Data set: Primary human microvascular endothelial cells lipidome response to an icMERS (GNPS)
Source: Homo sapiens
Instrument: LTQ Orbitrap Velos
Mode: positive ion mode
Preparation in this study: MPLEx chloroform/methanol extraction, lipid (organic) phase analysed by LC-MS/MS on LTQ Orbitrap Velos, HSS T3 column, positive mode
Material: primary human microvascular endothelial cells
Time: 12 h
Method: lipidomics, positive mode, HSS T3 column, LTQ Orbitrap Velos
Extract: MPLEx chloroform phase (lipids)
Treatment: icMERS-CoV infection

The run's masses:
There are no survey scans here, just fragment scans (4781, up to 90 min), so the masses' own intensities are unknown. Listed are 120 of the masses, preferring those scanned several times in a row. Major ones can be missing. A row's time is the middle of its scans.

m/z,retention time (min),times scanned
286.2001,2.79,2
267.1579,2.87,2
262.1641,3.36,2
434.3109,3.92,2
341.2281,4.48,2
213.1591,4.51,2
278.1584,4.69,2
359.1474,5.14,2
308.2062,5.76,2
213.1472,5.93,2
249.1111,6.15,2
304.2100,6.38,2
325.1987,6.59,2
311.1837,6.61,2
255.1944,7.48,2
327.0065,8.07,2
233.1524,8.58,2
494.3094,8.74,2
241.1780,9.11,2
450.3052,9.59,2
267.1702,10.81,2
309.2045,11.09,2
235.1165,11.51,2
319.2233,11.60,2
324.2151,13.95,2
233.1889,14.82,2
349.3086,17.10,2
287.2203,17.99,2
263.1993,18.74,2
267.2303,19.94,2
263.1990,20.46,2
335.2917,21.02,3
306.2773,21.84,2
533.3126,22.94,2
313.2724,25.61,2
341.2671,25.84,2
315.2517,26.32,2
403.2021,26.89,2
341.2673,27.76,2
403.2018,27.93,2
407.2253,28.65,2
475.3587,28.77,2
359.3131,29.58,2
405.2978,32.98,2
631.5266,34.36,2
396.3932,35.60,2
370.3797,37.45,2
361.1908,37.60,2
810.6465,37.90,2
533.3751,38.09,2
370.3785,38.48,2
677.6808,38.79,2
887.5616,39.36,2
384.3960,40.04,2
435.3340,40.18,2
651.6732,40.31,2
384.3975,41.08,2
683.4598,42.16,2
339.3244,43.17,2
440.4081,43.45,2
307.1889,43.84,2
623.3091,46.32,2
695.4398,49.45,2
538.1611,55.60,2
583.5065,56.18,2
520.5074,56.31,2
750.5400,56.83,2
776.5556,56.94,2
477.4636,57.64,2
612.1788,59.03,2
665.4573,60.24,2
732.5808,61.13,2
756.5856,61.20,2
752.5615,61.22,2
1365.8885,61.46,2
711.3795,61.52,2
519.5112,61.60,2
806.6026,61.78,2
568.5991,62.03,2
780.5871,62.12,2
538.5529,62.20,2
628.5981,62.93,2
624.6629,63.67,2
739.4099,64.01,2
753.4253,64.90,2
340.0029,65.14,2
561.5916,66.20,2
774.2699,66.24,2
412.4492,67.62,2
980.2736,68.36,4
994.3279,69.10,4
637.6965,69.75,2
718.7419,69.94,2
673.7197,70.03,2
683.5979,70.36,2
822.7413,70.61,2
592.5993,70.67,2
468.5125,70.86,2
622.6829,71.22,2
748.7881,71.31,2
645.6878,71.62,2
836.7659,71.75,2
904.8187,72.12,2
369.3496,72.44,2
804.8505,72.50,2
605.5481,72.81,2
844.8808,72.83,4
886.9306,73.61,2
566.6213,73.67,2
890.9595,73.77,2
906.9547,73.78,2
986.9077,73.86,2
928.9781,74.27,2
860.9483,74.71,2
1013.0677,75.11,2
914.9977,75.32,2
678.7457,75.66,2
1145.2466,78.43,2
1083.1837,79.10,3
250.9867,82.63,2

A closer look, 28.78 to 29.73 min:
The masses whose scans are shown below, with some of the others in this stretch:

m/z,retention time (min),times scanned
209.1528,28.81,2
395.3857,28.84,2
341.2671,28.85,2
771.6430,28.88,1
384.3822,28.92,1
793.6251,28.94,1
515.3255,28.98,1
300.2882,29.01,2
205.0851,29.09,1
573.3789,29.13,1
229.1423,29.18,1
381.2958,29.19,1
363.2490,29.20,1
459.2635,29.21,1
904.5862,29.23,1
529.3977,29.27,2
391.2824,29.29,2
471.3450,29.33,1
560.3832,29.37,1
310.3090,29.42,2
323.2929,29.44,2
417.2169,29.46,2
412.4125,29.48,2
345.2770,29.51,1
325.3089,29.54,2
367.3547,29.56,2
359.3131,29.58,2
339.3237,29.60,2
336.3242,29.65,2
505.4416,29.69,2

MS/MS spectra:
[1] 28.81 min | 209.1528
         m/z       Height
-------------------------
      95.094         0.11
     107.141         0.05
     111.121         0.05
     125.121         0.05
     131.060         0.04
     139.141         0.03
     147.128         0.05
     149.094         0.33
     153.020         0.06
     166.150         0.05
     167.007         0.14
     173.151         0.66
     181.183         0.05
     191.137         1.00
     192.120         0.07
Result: Tentative composition C13H21O2+. Some main peaks are unassigned, so the spectrum may be mixed.

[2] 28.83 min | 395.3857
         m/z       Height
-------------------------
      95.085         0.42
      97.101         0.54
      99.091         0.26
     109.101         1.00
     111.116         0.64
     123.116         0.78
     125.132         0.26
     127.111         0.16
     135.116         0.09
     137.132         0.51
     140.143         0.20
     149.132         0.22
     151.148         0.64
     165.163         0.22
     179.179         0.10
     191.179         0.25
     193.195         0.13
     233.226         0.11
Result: C26H51O2+; most likely C26H50O2 as [M+H]+. No structure assigned. Estimated probability 0.79.
Peak formulas, by exact mass: 95.085 C7H11+ | 97.101 C7H13+ | 109.101 C8H13+ | 111.116 C8H15+ | 123.116 C9H15+ | 125.132 C9H17+ | 127.111 C8H15O+ | 135.116 C10H15+ | 137.132 C10H17+ | 149.132 C11H17+ | 151.148 C11H19+ | 165.163 C12H21+ | 179.179 C13H23+ | 191.179 C14H23+ | 193.195 C14H25+

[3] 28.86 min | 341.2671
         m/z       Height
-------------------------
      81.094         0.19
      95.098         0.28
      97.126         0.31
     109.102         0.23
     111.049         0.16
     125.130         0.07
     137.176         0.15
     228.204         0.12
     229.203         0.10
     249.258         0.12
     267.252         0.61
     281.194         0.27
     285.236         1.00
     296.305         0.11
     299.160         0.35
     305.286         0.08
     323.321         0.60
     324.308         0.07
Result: Composition C20H37O4+; not identified further. This scan alone may not settle the call.

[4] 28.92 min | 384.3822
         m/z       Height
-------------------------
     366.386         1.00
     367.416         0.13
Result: Composition C24H50NO2+; not identified further.

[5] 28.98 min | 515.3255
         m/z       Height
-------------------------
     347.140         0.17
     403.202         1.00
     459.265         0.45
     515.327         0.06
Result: C31H48O4P+; most likely C31H47O4P as [M+H]+. No structure assigned. Estimated probability 0.85.
Peak formulas, by exact mass: 347.140 C19H24O4P+ | 403.202 C23H32O4P+ | 459.265 C27H40O4P+ loss of C4H8 | 515.327 C31H48O4P+ (precursor)

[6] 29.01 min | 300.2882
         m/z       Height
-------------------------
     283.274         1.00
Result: Composition C18H38NO2+; not identified further.

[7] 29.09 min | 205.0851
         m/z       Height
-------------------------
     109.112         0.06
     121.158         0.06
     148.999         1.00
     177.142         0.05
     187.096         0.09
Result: Tentative composition C12H13O3+. This scan alone may not settle the call. Some main peaks are unassigned, so the spectrum may be mixed.

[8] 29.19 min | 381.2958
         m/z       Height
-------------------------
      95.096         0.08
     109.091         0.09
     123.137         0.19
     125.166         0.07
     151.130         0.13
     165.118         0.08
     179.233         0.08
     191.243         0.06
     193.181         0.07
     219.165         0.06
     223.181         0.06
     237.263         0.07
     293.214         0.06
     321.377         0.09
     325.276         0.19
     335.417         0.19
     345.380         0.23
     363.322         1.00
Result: Tentative composition C21H42NaO4+. This scan alone may not settle the call.

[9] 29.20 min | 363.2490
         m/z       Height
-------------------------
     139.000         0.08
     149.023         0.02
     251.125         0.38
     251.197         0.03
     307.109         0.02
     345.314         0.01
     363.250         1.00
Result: [M+Na]+ of C20H36O4; best candidate, uncertain: Bis(2-ethylhexyl), CCCCC(CC)COC(=O)C=CC(=O)OCC(CC)CCCC. Estimated probability 0.50. Class: Fatty Acyls.
Peak formulas, by exact mass: 139.000 C4H4NaO4+ | 251.125 C12H20NaO4+ | 251.197 C14H28NaO2+ | 363.250 C20H36NaO4+ (precursor)
Possible structures for C20H36O4 [M+Na]+ (probability): 0.50 Bis(2-ethylhexyl), CCCCC(CC)COC(=O)C=CC(=O)OCC(CC)CCCC | 0.07 2-Butenedioic acid (2Z)-, dioctyl ester, CCCCCCCCOC(=O)C=CC(=O)OCCCCCCCC | 0.03 bis(6-methylheptyl) (Z)-but-2-enedioate, CC(C)CCCCCOC(=O)C=CC(=O)OCCCCCC(C)C | 0.40 none of these

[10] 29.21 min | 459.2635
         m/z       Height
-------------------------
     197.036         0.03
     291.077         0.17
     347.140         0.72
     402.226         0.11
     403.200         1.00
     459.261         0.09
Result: Ranked ion formulas (unconfirmed): C27H40O4P+ 0.53. The first would be C27H39O4P as [M+H]+. Under C27H40O4P+: assigned product ions: 403.200 C23H32O4P+, 347.140 C19H24O4P+, 291.077 C15H16O4P+. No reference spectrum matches.

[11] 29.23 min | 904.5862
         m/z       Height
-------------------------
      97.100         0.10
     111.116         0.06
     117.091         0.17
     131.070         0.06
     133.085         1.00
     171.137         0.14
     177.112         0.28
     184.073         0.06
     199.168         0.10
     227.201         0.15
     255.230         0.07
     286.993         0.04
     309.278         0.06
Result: Small ions: 133.085 C6H13O3+, 131.070 C6H11O3+, 111.116 C8H15+, 97.100 C7H13+. Possible markers: 133.085 (polyethylene glycol unit). Formula: undetermined. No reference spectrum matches.

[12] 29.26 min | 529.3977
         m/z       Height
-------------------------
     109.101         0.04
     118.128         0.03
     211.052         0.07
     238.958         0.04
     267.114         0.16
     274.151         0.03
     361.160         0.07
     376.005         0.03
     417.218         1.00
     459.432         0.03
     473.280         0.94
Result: Tentative composition C32H53N2O4+. This ion alone may not settle the call. Some main peaks are unassigned, so the spectrum may be mixed.

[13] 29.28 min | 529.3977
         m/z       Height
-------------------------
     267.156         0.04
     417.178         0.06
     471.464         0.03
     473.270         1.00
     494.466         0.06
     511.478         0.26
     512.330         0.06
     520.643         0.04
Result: Tentative composition C32H53N2O4+. This ion alone may not settle the call. Some main peaks are unassigned, so the spectrum may be mixed.

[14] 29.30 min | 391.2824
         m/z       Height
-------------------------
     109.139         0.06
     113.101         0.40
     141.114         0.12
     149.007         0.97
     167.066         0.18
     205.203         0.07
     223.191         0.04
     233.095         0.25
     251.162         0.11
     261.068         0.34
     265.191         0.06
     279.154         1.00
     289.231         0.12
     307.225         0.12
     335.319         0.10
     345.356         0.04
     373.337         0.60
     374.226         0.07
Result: Tentative composition C24H39O4+. Some main peaks are unassigned, so the spectrum may be mixed.

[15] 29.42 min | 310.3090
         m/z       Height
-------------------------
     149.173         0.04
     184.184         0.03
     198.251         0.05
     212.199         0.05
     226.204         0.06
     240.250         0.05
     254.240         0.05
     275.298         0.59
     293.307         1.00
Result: Tentative composition C20H40NO+. Estimated probability 0.80.

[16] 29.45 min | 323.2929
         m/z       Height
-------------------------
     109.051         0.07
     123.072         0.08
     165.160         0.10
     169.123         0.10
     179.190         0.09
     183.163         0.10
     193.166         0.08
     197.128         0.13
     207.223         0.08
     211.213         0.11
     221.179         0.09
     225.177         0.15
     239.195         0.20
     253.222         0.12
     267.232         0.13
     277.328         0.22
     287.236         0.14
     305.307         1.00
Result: Composition C21H39O2+; not identified further. This scan alone may not settle the call. Some main peaks are unassigned, so the spectrum may be mixed.

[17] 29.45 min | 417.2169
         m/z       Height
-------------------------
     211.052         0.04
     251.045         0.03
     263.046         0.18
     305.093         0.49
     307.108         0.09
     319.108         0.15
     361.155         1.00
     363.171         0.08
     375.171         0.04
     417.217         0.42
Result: Neutral losses: C4H8 to 361.155. Ranked ion formulas (unconfirmed): C24H34O4P+ 0.47. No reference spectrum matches.

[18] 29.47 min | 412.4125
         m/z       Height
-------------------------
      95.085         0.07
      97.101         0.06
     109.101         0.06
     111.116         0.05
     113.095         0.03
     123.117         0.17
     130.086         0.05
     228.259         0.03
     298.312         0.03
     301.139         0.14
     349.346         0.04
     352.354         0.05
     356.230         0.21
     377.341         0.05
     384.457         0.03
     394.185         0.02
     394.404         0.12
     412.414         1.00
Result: Tentative composition C26H54NO2+. This scan alone may not settle the call. Estimated probability 0.74.
Peak formulas, by exact mass: 95.085 C7H11+ | 97.101 C7H13+ | 109.101 C8H13+ | 111.116 C8H15+ | 113.095 C7H13O+ | 123.117 C9H15+ | 130.086 C6H12NO2+ | 349.346 C24H45O+ | 352.354 C23H46NO+ loss of C3H8O | 394.404 C26H52NO+ loss of H2O | 412.414 C26H54NO2+ (precursor)

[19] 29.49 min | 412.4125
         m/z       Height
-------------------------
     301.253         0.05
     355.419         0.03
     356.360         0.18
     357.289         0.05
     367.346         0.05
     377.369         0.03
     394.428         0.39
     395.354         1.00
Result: Tentative composition C26H54NO2+. This scan alone may not settle the call. Some main peaks are unassigned, so the spectrum may be mixed.

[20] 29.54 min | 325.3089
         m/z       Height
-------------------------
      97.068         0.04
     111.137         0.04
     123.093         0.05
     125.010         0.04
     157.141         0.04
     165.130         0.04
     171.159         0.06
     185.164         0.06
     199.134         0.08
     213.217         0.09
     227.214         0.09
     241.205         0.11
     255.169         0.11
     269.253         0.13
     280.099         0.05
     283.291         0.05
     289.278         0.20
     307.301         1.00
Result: Composition C21H41O2+; not identified further. This scan alone may not settle the call.

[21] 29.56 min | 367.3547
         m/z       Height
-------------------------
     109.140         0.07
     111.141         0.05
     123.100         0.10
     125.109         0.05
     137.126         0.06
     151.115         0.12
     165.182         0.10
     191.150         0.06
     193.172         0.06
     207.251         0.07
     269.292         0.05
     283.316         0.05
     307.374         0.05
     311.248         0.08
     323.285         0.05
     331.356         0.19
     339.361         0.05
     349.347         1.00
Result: Tentative composition C24H47O2+.

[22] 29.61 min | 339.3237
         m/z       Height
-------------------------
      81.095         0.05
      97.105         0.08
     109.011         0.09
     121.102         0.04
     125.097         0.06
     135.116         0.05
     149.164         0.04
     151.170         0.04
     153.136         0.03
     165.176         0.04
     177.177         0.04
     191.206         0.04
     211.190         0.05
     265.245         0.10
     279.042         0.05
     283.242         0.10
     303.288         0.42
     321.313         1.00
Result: Likely the lipid FA 22:1 (C22H42O2, [M+H]+). Estimated probability 0.89.
Peak formulas, by exact mass: 135.116 C10H15+ | 321.313 C22H41O+ loss of H2O

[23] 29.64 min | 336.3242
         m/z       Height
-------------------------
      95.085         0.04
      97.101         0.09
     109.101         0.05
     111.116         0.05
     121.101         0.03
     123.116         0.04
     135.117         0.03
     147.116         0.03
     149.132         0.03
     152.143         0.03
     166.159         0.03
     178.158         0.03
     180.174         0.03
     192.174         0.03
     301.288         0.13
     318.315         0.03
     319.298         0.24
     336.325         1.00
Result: A weak lead: FA 22:2 amide, C22H41NO, [M+H]+. Estimated probability 0.72.
Peak formulas, by exact mass: 95.085 C7H11+ | 97.101 C7H13+ | 109.101 C8H13+ | 111.116 C8H15+ | 121.101 C9H13+ | 123.116 C9H15+ | 135.117 C10H15+ | 147.116 C11H15+ | 149.132 C11H17+ | 152.143 C10H18N+ | 166.159 C11H20N+ | 178.158 C12H20N+ | 180.174 C12H22N+ | 192.174 C13H22N+ | 301.288 C22H37+ loss of H2O + NH3 | 318.315 C22H40N+ loss of H2O | 319.298 C22H39O+ loss of NH3 | 336.325 C22H42NO+ (precursor)

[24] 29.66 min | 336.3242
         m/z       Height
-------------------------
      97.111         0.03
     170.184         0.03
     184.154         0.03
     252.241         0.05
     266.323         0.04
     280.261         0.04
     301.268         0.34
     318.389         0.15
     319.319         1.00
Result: Composition C22H42NO+; not identified further. This scan alone may not settle the call. Some main peaks are unassigned, so the spectrum may be mixed.

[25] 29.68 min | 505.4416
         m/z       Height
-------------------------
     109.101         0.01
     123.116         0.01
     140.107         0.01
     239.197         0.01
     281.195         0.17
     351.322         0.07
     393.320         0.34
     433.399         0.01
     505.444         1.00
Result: Ranked ion formulas (unconfirmed): C29H61O6+ 0.13. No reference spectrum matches.

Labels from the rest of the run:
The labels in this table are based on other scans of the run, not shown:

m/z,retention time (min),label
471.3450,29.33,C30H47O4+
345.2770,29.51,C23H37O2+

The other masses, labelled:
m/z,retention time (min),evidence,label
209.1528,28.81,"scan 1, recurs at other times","tentatively C13H21O2+ (the spectrum may be mixed) (perhaps background, or a peak's tail)"
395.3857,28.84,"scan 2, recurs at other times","probably C26H50O2 [M+H]+ (perhaps background, or a peak's tail)"
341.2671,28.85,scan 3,probably C20H37O4+
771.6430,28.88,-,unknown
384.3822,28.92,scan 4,probably C24H50NO2+
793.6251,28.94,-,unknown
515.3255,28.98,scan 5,probably C31H47O4P [M+H]+
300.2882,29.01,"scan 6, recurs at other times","probably C18H38NO2+ (perhaps background, or a peak's tail)"
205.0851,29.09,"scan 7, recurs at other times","tentatively C12H13O3+ (the spectrum may be mixed) (perhaps background, or a peak's tail)"
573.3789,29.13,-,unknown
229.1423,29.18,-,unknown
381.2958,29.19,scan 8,tentatively C21H42NaO4+
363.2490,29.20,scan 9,"tentatively Bis(2-ethylhexyl), C20H36O4 [M+Na]+, usually a lab contaminant"
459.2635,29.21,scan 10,unknown
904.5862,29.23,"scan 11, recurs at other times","unknown (perhaps background, or a peak's tail)"
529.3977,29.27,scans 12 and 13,tentatively C32H53N2O4+ (the spectrum may be mixed)
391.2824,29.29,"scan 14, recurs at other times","tentatively C24H39O4+ (the spectrum may be mixed) (perhaps background, or a peak's tail)"
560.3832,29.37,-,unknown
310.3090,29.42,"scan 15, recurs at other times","tentatively C20H40NO+ (perhaps background, or a peak's tail)"
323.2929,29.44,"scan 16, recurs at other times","probably C21H39O2+ (the spectrum may be mixed) (perhaps background, or a peak's tail)"
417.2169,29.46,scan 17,unknown
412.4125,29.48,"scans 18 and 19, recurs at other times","tentatively C26H54NO2+ (perhaps background, or a peak's tail)"
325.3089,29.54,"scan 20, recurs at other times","probably C21H41O2+ (perhaps background, or a peak's tail)"
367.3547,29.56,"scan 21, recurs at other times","tentatively C24H47O2+ (perhaps background, or a peak's tail)"
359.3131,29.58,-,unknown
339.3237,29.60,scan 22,"likely FA 22:1, C22H42O2 [M+H]+"
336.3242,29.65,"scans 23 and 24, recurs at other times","tentatively FA 22:2 amide, C22H41NO [M+H]+, usually a lab contaminant (perhaps background, or a peak's tail)"
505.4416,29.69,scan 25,unknown